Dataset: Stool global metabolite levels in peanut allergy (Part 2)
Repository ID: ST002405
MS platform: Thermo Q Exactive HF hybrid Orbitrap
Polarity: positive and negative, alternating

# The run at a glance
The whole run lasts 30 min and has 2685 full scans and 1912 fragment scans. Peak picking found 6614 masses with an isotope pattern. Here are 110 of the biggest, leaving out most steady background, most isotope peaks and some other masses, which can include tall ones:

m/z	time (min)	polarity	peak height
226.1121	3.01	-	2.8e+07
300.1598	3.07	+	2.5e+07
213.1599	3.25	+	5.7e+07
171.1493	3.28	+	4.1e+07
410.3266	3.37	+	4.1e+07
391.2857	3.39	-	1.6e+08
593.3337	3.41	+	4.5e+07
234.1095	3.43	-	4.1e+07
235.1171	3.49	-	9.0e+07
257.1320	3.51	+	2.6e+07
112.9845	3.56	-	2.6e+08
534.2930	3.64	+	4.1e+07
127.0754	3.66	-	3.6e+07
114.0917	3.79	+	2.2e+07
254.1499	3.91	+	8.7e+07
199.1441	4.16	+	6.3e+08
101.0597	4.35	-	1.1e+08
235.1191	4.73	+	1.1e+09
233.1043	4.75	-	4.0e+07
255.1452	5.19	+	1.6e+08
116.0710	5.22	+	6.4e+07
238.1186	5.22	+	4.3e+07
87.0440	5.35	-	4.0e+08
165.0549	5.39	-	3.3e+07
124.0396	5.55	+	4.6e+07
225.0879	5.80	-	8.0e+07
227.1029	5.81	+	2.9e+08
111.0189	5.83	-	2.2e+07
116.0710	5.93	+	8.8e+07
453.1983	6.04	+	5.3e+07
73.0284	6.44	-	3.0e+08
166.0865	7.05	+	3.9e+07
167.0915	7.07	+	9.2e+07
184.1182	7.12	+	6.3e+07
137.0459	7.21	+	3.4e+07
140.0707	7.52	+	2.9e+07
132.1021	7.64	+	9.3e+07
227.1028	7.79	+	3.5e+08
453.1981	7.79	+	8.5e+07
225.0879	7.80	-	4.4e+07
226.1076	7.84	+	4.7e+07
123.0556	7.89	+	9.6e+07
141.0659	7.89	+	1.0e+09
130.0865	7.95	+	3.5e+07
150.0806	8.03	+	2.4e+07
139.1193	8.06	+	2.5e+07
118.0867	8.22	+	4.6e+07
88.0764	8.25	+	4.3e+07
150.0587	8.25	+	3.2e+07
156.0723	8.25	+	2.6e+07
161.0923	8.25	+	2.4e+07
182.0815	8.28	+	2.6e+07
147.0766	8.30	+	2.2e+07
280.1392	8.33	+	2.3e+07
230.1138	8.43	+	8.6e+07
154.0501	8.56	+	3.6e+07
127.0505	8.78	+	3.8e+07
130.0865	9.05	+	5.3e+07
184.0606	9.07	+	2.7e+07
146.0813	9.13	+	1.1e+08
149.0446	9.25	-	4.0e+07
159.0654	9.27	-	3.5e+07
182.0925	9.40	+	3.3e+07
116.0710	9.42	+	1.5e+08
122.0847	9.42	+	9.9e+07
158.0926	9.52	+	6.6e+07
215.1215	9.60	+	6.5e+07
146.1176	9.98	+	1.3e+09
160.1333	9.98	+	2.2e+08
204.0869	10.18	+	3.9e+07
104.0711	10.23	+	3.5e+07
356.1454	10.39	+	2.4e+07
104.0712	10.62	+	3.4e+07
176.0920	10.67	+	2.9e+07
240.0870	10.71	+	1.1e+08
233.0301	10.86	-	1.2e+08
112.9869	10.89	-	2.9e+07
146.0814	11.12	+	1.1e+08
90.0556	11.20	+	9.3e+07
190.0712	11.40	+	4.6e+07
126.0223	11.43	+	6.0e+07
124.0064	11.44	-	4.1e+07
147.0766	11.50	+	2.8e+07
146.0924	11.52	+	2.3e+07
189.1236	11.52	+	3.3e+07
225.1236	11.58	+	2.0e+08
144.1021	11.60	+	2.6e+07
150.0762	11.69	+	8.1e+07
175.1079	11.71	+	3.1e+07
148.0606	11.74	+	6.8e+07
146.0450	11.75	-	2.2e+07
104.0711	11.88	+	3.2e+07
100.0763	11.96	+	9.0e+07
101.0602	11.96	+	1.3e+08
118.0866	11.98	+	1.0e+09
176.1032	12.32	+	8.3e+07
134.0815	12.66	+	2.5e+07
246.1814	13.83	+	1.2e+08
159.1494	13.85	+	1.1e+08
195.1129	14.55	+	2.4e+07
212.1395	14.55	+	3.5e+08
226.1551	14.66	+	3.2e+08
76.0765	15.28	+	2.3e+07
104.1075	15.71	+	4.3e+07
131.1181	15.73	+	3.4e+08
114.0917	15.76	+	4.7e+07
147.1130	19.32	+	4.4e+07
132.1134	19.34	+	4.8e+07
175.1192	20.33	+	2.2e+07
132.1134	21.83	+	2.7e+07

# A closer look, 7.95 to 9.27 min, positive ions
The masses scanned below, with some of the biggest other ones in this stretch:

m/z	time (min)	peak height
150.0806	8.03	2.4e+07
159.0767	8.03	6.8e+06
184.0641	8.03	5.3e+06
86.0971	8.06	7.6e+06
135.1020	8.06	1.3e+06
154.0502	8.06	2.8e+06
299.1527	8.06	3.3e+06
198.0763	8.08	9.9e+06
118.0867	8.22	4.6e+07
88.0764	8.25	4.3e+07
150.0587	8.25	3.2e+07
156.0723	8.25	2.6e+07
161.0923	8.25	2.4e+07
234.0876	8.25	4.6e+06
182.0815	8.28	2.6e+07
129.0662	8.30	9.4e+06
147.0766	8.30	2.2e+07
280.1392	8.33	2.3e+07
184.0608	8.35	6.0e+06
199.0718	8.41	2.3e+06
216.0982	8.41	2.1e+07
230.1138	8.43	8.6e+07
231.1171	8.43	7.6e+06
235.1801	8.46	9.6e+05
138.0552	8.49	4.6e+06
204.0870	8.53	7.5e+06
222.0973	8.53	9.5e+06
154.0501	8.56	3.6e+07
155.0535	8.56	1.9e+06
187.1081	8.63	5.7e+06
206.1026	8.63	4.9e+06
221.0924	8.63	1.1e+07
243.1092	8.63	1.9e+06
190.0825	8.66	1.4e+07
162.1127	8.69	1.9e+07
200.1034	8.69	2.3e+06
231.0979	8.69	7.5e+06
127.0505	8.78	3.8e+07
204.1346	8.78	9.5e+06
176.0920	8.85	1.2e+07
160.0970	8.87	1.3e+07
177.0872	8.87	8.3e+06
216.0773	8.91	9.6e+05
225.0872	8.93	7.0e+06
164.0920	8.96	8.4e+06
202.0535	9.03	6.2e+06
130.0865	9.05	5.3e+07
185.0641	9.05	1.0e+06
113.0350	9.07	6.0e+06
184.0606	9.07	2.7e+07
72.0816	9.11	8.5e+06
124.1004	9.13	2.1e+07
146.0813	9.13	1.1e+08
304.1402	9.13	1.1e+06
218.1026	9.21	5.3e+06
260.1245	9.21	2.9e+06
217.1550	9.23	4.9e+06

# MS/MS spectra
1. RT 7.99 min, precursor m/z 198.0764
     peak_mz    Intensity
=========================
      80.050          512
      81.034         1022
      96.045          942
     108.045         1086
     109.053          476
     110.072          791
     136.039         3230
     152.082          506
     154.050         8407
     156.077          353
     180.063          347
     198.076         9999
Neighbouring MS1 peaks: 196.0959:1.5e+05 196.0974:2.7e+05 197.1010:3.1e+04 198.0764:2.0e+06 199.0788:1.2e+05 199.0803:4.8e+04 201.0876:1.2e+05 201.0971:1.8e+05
Ion formula probably C9H12NO4+. Estimated probability 0.68.
Fragment ions: 198.076: C9H12NO4+ precursor | 154.050: C7H8NO3+ (C2H4O lost) | 136.039: C7H6NO2+ (C2H6O2 lost) | 108.045: C6H6NO+ (C3H6O3 lost) | 96.045: C5H6NO+ | 81.034: C5H5O+ | 80.050: C5H6N+

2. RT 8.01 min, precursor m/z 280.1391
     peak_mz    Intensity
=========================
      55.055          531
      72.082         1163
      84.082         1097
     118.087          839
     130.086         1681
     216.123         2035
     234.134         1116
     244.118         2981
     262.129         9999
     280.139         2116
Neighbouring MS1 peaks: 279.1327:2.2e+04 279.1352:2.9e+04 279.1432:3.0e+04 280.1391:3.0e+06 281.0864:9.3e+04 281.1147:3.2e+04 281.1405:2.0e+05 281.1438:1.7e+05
Ion C11H22NO7+, likely [M+H]+ of C11H21NO7; structure open. Estimated probability 0.98. Class: Carboxylic acids and derivatives.
Fragment ions: 280.139: C11H22NO7+ precursor | 262.129: C11H20NO6+ (H2O lost) | 244.118: C11H18NO5+ (2 H2O lost) | 234.134: C10H20NO5+ (CH2O2 lost) | 216.123: C10H18NO4+ (CH2O2 + H2O lost) | 130.086: C6H12NO2+ | 118.087: C5H12NO2+ | 84.082: C5H10N+ | 72.082: C4H10N+ | 55.055: C4H7+
Structure candidates for C11H21NO7 [M+H]+, most likely first: N-(1-Deoxy-1-fructosyl)valine, CC(C)C(NCC1(O)OC(CO)C(O)C1O)C(=O)O, p=0.15 | CC(C)C(NCC(=O)C(O)C(O)C(O)CO)C(=O)O, p=0.08 | N-(1-deoxy-fructopyranos-1-yl)-valine betaine, CC(C)C(NCC1(O)OCC(O)C(O)C1O)C(=O)O, p=0.07 | none of these, p=0.70

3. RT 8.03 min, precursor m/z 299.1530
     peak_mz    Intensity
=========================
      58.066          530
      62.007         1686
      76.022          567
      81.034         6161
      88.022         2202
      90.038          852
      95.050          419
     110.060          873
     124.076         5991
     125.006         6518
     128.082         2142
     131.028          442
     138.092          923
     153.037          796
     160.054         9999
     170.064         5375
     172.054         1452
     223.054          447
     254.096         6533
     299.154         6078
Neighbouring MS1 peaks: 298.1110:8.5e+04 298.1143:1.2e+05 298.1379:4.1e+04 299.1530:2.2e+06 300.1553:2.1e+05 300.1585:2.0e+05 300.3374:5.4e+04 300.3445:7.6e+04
Ion C13H23N4O2S+, likely [M+H]+ of C13H22N4O2S; structure open. Estimated probability 0.95. Class: Organonitrogen compounds.
Fragment ions: 299.154: C13H23N4O2S+ precursor | 254.096: C11H16N3O2S+ (C2H7N lost) | 172.054: C6H10N3OS+ | 170.064: C8H12NOS+ | 160.054: C5H10N3OS+ | 153.037: C8H9OS+ | 138.092: C8H12NO+ | 131.028: C4H7N2OS+ | 128.082: C5H10N3O+ | 125.006: C6H5OS+ | 124.076: C7H10NO+ | 110.060: C6H8NO+ | 95.050: C6H7O+ | 90.038: C3H8NS+ | 88.022: C3H6NS+ | 81.034: C5H5O+ | 76.022: C2H6NS+ | 62.007: CH4NS+ | 58.066: C3H8N+

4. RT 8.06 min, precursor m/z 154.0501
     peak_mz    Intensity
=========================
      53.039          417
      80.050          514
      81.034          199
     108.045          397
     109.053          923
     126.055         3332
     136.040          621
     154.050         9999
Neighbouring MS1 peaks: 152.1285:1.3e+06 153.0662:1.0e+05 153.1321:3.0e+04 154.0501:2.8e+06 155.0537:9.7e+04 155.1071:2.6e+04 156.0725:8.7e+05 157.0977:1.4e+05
Appears at about the same time as scan 1, whose fragments include this mass, so it may be a piece broken off in the ion source. Going by this scan only: Ion C7H8NO3+, likely [M+H]+ of C7H7NO3; structure open. Estimated probability 0.87. Class: Pyridines and derivatives.
Fragment ions: 154.050: C7H8NO3+ precursor | 136.040: C7H6NO2+ (H2O lost) | 126.055: C6H8NO2+ (CO lost) | 109.053: C6H7NO+• | 108.045: C6H6NO+ (CH2O2 lost) | 81.034: C5H5O+ (C2H3NO2 lost) | 80.050: C5H6N+ (C2H2O3 lost) | 53.039: C4H5+

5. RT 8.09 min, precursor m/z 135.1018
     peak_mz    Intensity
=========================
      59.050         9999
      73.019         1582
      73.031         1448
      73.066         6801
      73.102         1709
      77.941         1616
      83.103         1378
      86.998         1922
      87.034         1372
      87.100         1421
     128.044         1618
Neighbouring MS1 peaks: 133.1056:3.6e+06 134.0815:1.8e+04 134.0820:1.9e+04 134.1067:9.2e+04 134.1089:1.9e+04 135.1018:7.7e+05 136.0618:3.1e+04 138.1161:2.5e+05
Ion C6H15O3+, likely [M+H]+ of C6H14O3; structure open. Estimated probability 0.95.
Fragment ions: 73.102: C5H13+ (CH2O3 lost) | 73.066: C4H9O+ (C2H6O2 lost) | 59.050: C3H7O+ (C3H8O2 lost)
Structure candidates for C6H14O3 [M+H]+, most likely first: Diglyme, COCCOCCOC, p=0.41 | 1,2,6-Hexanetriol, OCCCCC(O)CO, p=0.23 | poly(propylene glycol) macromolecule, CC(O)COC(C)CO, p=0.03 | none of these, p=0.33

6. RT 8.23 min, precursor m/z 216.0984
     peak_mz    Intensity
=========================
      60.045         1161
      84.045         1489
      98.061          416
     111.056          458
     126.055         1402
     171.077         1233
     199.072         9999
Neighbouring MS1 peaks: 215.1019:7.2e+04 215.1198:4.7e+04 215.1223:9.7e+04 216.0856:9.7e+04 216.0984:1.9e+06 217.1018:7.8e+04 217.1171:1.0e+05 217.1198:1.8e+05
Ion formula C8H14N3O4+; adduct and structure open. Estimated probability 1.00. Class: Carboxylic acids and derivatives.
Fragment ions: 199.072: C8H11N2O4+ (NH3 lost) | 171.077: C7H11N2O3+ (CH3NO lost) | 126.055: C6H8NO2+ (C2H6N2O2 lost) | 111.056: C5H7N2O+ | 98.061: C5H8NO+ | 84.045: C4H6NO+ | 60.045: C2H6NO+

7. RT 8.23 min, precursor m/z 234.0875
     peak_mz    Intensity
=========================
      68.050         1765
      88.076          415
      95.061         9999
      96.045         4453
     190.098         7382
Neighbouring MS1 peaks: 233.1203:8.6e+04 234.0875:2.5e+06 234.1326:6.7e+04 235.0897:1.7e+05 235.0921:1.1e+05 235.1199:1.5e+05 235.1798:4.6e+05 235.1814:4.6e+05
Level 4: C11H11N3O3 | [M+H]+.
Fragment ions: 190.098: C10H12N3O+ (CO2 lost) | 96.045: C5H6NO+ | 95.061: C5H7N2+ | 68.050: C4H6N+

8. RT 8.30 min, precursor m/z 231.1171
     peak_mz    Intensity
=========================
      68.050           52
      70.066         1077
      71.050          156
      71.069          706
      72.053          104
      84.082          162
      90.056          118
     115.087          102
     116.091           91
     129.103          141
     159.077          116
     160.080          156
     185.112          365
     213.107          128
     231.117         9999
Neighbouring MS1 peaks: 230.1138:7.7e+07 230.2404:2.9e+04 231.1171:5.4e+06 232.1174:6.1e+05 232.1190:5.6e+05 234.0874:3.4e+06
Ion formula C9H16N3O4+; adduct and structure open. Estimated probability 0.97. Class: Carboxylic acids and derivatives. What was isolated is the M+1 isotope of that ion.

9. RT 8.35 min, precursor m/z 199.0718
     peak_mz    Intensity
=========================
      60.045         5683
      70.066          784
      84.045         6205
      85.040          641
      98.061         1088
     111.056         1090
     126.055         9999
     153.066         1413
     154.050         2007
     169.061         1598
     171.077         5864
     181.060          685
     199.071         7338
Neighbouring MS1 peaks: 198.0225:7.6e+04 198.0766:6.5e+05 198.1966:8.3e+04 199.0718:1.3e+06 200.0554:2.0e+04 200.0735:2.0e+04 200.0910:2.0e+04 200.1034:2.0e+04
Appears at about the same time as scan 6, which has this ion among its fragments, so it may be a piece broken off in the ion source. From this scan alone: Ion formula C8H11N2O4+; adduct and structure open. Estimated probability 0.99. Class: Carboxylic acids and derivatives.
Fragment ions: 199.071: C8H11N2O4+ precursor | 181.060: C8H9N2O3+ (H2O lost) | 171.077: C7H11N2O3+ (CO lost) | 169.061: C7H9N2O3+ (CH2O lost) | 154.050: C7H8NO3+ (CH3NO lost) | 153.066: C7H9N2O2+ (CH2O2 lost) | 126.055: C6H8NO2+ (C2H3NO2 lost) | 111.056: C5H7N2O+ (C3H4O3 lost) | 98.061: C5H8NO+ | 85.040: C3H5N2O+ | 84.045: C4H6NO+ | 70.066: C4H8N+ | 60.045: C2H6NO+
Structure candidates for C8H10N2O4 [M+H]+, most likely first: O=C1CC2C(=O)NC(CO)C(=O)N2C1 (in silico), p=0.08 | O=C1NC(CO)C(=O)N2C(=O)CCC12 (in silico), p=0.04 | none of these, p=0.88

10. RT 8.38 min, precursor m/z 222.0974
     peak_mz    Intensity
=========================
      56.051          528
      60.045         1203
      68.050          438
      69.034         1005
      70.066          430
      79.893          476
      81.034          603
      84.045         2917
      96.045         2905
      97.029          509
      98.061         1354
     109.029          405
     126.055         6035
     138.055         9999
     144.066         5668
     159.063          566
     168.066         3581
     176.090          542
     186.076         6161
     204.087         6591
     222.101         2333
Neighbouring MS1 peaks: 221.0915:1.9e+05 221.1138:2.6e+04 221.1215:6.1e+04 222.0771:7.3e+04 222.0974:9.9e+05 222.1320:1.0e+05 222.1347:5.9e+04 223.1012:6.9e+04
[M+H]+ of N-acetylglucosamine (C8H15NO6); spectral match. C1(CO)OC(O)C(NC(C)=O)C(O)C1O Could also be N-Acetyl-D-Mannosamine (CC(=O)NC(C=O)C(O)C(O)C(O)CO). (Organooxygen compounds).
Fragment ions: 204.087: C8H14NO5+ (H2O lost) | 186.076: C8H12NO4+ (2 H2O lost) | 168.066: C8H10NO3+ (3 H2O lost) | 144.066: C6H10NO3+ (C2H6O3 lost) | 138.055: C7H8NO2+ | 126.055: C6H8NO2+ | 109.029: C6H5O2+ | 98.061: C5H8NO+ | 97.029: C5H5O2+ | 96.045: C5H6NO+ | 84.045: C4H6NO+ | 81.034: C5H5O+ | 70.066: C4H8N+ | 69.034: C4H5O+ | 68.050: C4H6N+ | 60.045: C2H6NO+ | 56.051: C3H6N+

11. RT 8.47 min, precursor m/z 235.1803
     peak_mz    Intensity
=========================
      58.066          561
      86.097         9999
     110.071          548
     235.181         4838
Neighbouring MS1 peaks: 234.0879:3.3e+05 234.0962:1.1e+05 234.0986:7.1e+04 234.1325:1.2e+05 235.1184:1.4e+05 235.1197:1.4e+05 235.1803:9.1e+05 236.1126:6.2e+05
Ion C14H23N2O+, likely [M+H]+ of C14H22N2O; structure open. Estimated probability 0.99.
Fragment ions: 235.181: C14H23N2O+ precursor | 86.097: C5H12N+ | 58.066: C3H8N+

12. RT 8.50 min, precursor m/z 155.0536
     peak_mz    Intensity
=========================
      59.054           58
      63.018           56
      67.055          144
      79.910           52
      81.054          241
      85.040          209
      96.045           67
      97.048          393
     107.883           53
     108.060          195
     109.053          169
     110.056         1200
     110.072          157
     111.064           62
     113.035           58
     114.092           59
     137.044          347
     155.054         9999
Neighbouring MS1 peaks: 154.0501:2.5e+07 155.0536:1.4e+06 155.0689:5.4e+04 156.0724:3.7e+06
Neutral losses: H2O to 137.044, C2H2O3 to 81.054. By mass alone: 85.040 C3H5N2O+, 67.055 C5H7+. No confident formula. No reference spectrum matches.

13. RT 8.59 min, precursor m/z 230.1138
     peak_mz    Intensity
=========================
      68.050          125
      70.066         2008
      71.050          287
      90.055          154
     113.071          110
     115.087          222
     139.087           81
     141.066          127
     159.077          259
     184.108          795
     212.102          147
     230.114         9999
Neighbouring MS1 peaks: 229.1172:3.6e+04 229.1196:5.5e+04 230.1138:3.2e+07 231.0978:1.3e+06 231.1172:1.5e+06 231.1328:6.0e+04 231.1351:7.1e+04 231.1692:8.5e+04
Ion formula C9H16N3O4+; adduct and structure open. Estimated probability 0.99. Class: Carboxylic acids and derivatives.
Fragment ions: 230.114: C9H16N3O4+ precursor | 184.108: C8H14N3O2+ (CH2O2 lost) | 159.077: C6H11N2O3+ (C3H5NO lost) | 141.066: C6H9N2O2+ (C3H7NO2 lost) | 139.087: C7H11N2O+ (C2H5NO3 lost) | 115.087: C5H11N2O+ | 113.071: C5H9N2O+ | 90.055: C3H8NO2+ | 71.050: C4H7O+ | 70.066: C4H8N+ | 68.050: C4H6N+

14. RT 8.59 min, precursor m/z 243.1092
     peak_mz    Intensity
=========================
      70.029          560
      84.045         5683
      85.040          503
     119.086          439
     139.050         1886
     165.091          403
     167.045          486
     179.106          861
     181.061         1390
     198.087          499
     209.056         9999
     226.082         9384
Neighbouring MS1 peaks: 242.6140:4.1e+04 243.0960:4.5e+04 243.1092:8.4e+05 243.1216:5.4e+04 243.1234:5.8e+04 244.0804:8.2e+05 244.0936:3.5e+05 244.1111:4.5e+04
Ion formula C9H15N4O4+; adduct and structure open. Estimated probability 0.95.
Fragment ions: 226.082: C9H12N3O4+ (NH3 lost) | 198.087: C8H12N3O3+ (CH3NO lost) | 181.061: C8H9N2O3+ (CH6N2O lost) | 167.045: C7H7N2O3+ (C2H8N2O lost) | 139.050: C6H7N2O2+ | 85.040: C3H5N2O+ | 84.045: C4H6NO+ | 70.029: C3H4NO+

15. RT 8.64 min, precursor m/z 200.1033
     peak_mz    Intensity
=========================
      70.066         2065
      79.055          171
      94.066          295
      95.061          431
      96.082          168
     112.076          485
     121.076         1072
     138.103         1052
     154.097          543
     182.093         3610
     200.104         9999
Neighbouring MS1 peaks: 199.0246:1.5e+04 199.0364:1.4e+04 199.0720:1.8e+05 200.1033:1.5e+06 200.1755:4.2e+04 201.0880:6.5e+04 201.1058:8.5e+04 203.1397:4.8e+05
Ion C8H14N3O3+, likely [M+H]+ of C8H13N3O3; structure open. Estimated probability 0.73. Class: Carboxylic acids and derivatives.
Fragment ions: 200.104: C8H14N3O3+ precursor | 182.093: C8H12N3O2+ (H2O lost) | 154.097: C7H12N3O+ (CH2O2 lost) | 138.103: C7H12N3+ (CH2O3 lost) | 121.076: C7H9N2+ (CH5NO3 lost) | 112.076: C6H10NO+ (C2H4N2O2 lost) | 96.082: C6H10N+ | 95.061: C5H7N2+ | 94.066: C6H8N+ | 79.055: C6H7+ | 70.066: C4H8N+

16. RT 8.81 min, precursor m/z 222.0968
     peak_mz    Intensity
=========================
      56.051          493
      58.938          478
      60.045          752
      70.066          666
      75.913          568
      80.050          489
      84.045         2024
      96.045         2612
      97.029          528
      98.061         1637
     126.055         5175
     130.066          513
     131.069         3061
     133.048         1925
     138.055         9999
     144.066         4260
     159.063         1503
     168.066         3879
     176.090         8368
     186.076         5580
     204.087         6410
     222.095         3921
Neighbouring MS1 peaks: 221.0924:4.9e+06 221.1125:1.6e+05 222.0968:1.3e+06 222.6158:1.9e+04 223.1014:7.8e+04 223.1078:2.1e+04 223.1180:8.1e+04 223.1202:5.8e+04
Ion C8H16NO6+, likely [M+H]+ of C8H15NO6; structure open. Estimated probability 0.93.
Fragment ions: 204.087: C8H14NO5+ (H2O lost) | 186.076: C8H12NO4+ (2 H2O lost) | 168.066: C8H10NO3+ (3 H2O lost) | 144.066: C6H10NO3+ (C2H6O3 lost) | 138.055: C7H8NO2+ | 126.055: C6H8NO2+ | 98.061: C5H8NO+ | 97.029: C5H5O2+ | 96.045: C5H6NO+ | 84.045: C4H6NO+ | 80.050: C5H6N+ | 70.066: C4H8N+ | 60.045: C2H6NO+ | 56.051: C3H6N+

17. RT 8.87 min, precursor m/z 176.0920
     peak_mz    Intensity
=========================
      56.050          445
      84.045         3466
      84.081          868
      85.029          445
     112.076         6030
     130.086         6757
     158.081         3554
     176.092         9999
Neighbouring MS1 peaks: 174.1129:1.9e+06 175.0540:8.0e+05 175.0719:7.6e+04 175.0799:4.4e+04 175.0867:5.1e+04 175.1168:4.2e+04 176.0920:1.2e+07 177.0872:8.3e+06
Ion formula C7H14NO4+; adduct and structure open. Estimated probability 1.00. Class: Carboxylic acids and derivatives.
Fragment ions: 176.092: C7H14NO4+ precursor | 158.081: C7H12NO3+ (H2O lost) | 130.086: C6H12NO2+ (CH2O2 lost) | 112.076: C6H10NO+ (CH2O2 + H2O lost) | 85.029: C4H5O2+ (C3H9NO2 lost) | 84.081: C5H10N+ (C2H4O4 lost) | 84.045: C4H6NO+ (C3H8O3 lost) | 56.050: C3H6N+

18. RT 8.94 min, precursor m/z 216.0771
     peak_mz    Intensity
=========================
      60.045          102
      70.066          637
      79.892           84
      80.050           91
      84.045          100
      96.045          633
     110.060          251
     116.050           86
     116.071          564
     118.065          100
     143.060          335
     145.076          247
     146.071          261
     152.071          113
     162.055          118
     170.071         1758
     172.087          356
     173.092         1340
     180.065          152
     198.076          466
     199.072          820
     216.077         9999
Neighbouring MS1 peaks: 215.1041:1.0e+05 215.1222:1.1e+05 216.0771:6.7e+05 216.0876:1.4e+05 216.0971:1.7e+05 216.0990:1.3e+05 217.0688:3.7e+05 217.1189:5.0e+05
Ion formula probably C11H10N3O2+.

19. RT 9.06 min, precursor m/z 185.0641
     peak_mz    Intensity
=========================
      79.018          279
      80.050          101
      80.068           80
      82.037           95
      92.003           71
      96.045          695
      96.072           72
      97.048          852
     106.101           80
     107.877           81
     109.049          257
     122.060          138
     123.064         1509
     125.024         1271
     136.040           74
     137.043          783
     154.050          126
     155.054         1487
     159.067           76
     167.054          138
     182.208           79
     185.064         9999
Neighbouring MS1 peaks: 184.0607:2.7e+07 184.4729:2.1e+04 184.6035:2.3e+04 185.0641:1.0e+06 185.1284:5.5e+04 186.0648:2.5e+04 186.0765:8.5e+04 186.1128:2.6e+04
Neutral losses: CH2O to 155.054. By mass alone: 122.060 C7H8NO+, 79.018 C5H3O+. No confident formula. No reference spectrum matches.

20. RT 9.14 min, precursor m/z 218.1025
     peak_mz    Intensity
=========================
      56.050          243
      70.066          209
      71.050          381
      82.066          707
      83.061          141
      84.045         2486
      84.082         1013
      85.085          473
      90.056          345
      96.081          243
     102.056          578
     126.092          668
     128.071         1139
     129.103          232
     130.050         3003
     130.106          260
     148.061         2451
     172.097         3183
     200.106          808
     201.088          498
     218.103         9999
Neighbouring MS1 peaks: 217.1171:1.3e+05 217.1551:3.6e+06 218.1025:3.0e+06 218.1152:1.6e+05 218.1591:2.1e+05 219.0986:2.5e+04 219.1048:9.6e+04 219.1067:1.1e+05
Ion C9H16NO5+, likely [M+H]+ of C9H15NO5; structure open. Estimated probability 0.91.
Fragment ions: 218.103: C9H16NO5+ precursor | 172.097: C8H14NO3+ (CH2O2 lost) | 148.061: C5H10NO4+ (C4H6O lost) | 130.050: C5H8NO3+ (C4H8O2 lost) | 128.071: C6H10NO2+ (C3H6O3 lost) | 126.092: C7H12NO+ (C2H4O4 lost) | 102.056: C4H8NO2+ | 96.081: C6H10N+ | 90.056: C3H8NO2+ | 84.082: C5H10N+ | 84.045: C4H6NO+ | 82.066: C5H8N+ | 71.050: C4H7O+ | 56.050: C3H6N+
Structure candidates for C9H15NO5 [M+H]+, most likely first: 2-(butanoylamino)pentanedioic acid, CCCC(=O)NC(CCC(=O)O)C(=O)O, p=0.10 | none of these, p=0.90

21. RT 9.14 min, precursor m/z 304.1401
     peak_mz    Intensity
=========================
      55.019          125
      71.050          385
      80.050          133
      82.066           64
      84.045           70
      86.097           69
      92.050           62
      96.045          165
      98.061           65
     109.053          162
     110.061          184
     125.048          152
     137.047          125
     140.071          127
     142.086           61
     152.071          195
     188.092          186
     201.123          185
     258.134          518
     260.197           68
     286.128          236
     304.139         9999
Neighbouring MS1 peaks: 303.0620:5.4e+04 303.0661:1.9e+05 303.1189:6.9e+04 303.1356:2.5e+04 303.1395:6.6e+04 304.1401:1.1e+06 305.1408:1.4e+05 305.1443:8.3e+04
Neutral losses: CH2O2 to 258.134, C6H10O5 to 142.086. Candidate ion formulas, none certain: C13H22NO7+ 0.68. Top candidate: [M+H]+ of C13H21NO7. Under C13H22NO7+: peaks explained: 286.128 C13H20NO6+, 258.134 C12H20NO5+, 188.092 C8H14NO4+, 152.071 C8H10NO2+, 142.086 C7H12NO2+, 140.071 C7H10NO2+, 110.061 C6H8NO+, 98.061 C5H8NO+, 96.045 C5H6NO+, 92.050 C6H6N+, 86.097 C5H12N+, 84.045 C4H6NO+, 82.066 C5H8N+, 80.050 C5H6N+, 71.050 C4H7O+, 55.019 C3H3O+. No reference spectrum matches.

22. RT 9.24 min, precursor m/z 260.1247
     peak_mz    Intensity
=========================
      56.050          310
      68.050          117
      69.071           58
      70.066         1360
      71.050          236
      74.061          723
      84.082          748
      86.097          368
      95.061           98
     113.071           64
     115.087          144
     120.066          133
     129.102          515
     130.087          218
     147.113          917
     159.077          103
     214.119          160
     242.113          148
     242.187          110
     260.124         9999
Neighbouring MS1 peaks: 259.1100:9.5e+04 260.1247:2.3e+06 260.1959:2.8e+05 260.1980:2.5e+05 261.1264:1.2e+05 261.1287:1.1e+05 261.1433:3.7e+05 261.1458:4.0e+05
Ion formula C10H18N3O5+; adduct and structure open. Estimated probability 0.99. Class: Carboxylic acids and derivatives.
Fragment ions: 260.124: C10H18N3O5+ precursor | 214.119: C9H16N3O3+ (CH2O2 lost) | 159.077: C6H11N2O3+ | 147.113: C6H15N2O2+ | 130.087: C6H12NO2+ | 129.102: C6H13N2O+ | 120.066: C4H10NO3+ | 115.087: C5H11N2O+ | 113.071: C5H9N2O+ | 95.061: C5H7N2+ | 86.097: C5H12N+ | 84.082: C5H10N+ | 74.061: C3H8NO+ | 71.050: C4H7O+ | 70.066: C4H8N+ | 69.071: C5H9+ | 68.050: C4H6N+ | 56.050: C3H6N+

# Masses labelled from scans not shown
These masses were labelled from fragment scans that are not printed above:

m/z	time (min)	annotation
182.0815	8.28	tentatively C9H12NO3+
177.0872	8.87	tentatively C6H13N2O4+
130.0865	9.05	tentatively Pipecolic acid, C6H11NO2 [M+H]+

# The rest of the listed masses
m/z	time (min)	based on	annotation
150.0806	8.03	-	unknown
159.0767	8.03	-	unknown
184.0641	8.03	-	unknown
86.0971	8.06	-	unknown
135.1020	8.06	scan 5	probably C6H14O3 [M+H]+
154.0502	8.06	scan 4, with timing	C7H8NO3+, probably an in-source fragment of the molecule that gives 198.0763 (tentatively C9H12NO4+)
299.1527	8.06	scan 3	probably C13H22N4O2S [M+H]+
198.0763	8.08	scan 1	tentatively C9H12NO4+
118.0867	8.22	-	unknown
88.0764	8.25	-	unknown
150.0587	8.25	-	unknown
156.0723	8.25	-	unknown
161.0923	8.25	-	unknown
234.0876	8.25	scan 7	probably C11H11N3O3 [M+H]+
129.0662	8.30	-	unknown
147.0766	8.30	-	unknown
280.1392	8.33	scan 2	probably C11H21NO7 [M+H]+
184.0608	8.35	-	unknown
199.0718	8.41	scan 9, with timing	C8H11N2O4+, probably an in-source fragment of the molecule that gives 216.0982 (C8H14N3O4+)
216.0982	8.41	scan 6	C8H14N3O4+
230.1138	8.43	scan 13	C9H16N3O4+
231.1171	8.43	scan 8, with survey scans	probably an isotope peak of 230.1138
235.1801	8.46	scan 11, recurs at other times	probably C14H22N2O [M+H]+ (perhaps background, or a peak's tail)
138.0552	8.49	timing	probably an in-source fragment of the molecule that gives 222.0973 (putatively N-acetylglucosamine or an isomer)
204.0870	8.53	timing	probably [M+H-H2O]+ of the molecule that gives 222.0973 (putatively N-acetylglucosamine or an isomer)
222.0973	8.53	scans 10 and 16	putatively N-acetylglucosamine or an isomer, C8H15NO6 [M+H]+
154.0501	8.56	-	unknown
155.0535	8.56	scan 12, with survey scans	probably an isotope peak of 154.0501
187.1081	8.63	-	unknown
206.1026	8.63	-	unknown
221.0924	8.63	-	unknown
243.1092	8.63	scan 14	C9H15N4O4+
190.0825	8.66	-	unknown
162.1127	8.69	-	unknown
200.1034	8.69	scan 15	probably C8H13N3O3 [M+H]+
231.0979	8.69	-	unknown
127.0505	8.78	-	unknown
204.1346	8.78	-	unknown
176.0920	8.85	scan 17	C7H14NO4+
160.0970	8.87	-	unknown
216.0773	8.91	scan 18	tentatively C11H10N3O2+
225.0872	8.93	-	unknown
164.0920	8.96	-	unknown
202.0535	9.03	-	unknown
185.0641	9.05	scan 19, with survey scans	probably an isotope peak of 184.0606
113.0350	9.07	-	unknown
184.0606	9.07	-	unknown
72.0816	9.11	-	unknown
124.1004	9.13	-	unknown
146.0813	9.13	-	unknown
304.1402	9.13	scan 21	unknown
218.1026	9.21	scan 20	probably C9H15NO5 [M+H]+
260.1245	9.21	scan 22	C10H18N3O5+
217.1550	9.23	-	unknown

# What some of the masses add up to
- At 8.53 min, 3 masses probably come from one molecule, putatively N-acetylglucosamine or an isomer (C8H15NO6): 222.0973 [M+H]+, 204.0870 [M+H-H2O]+ and 138.0552 fragment.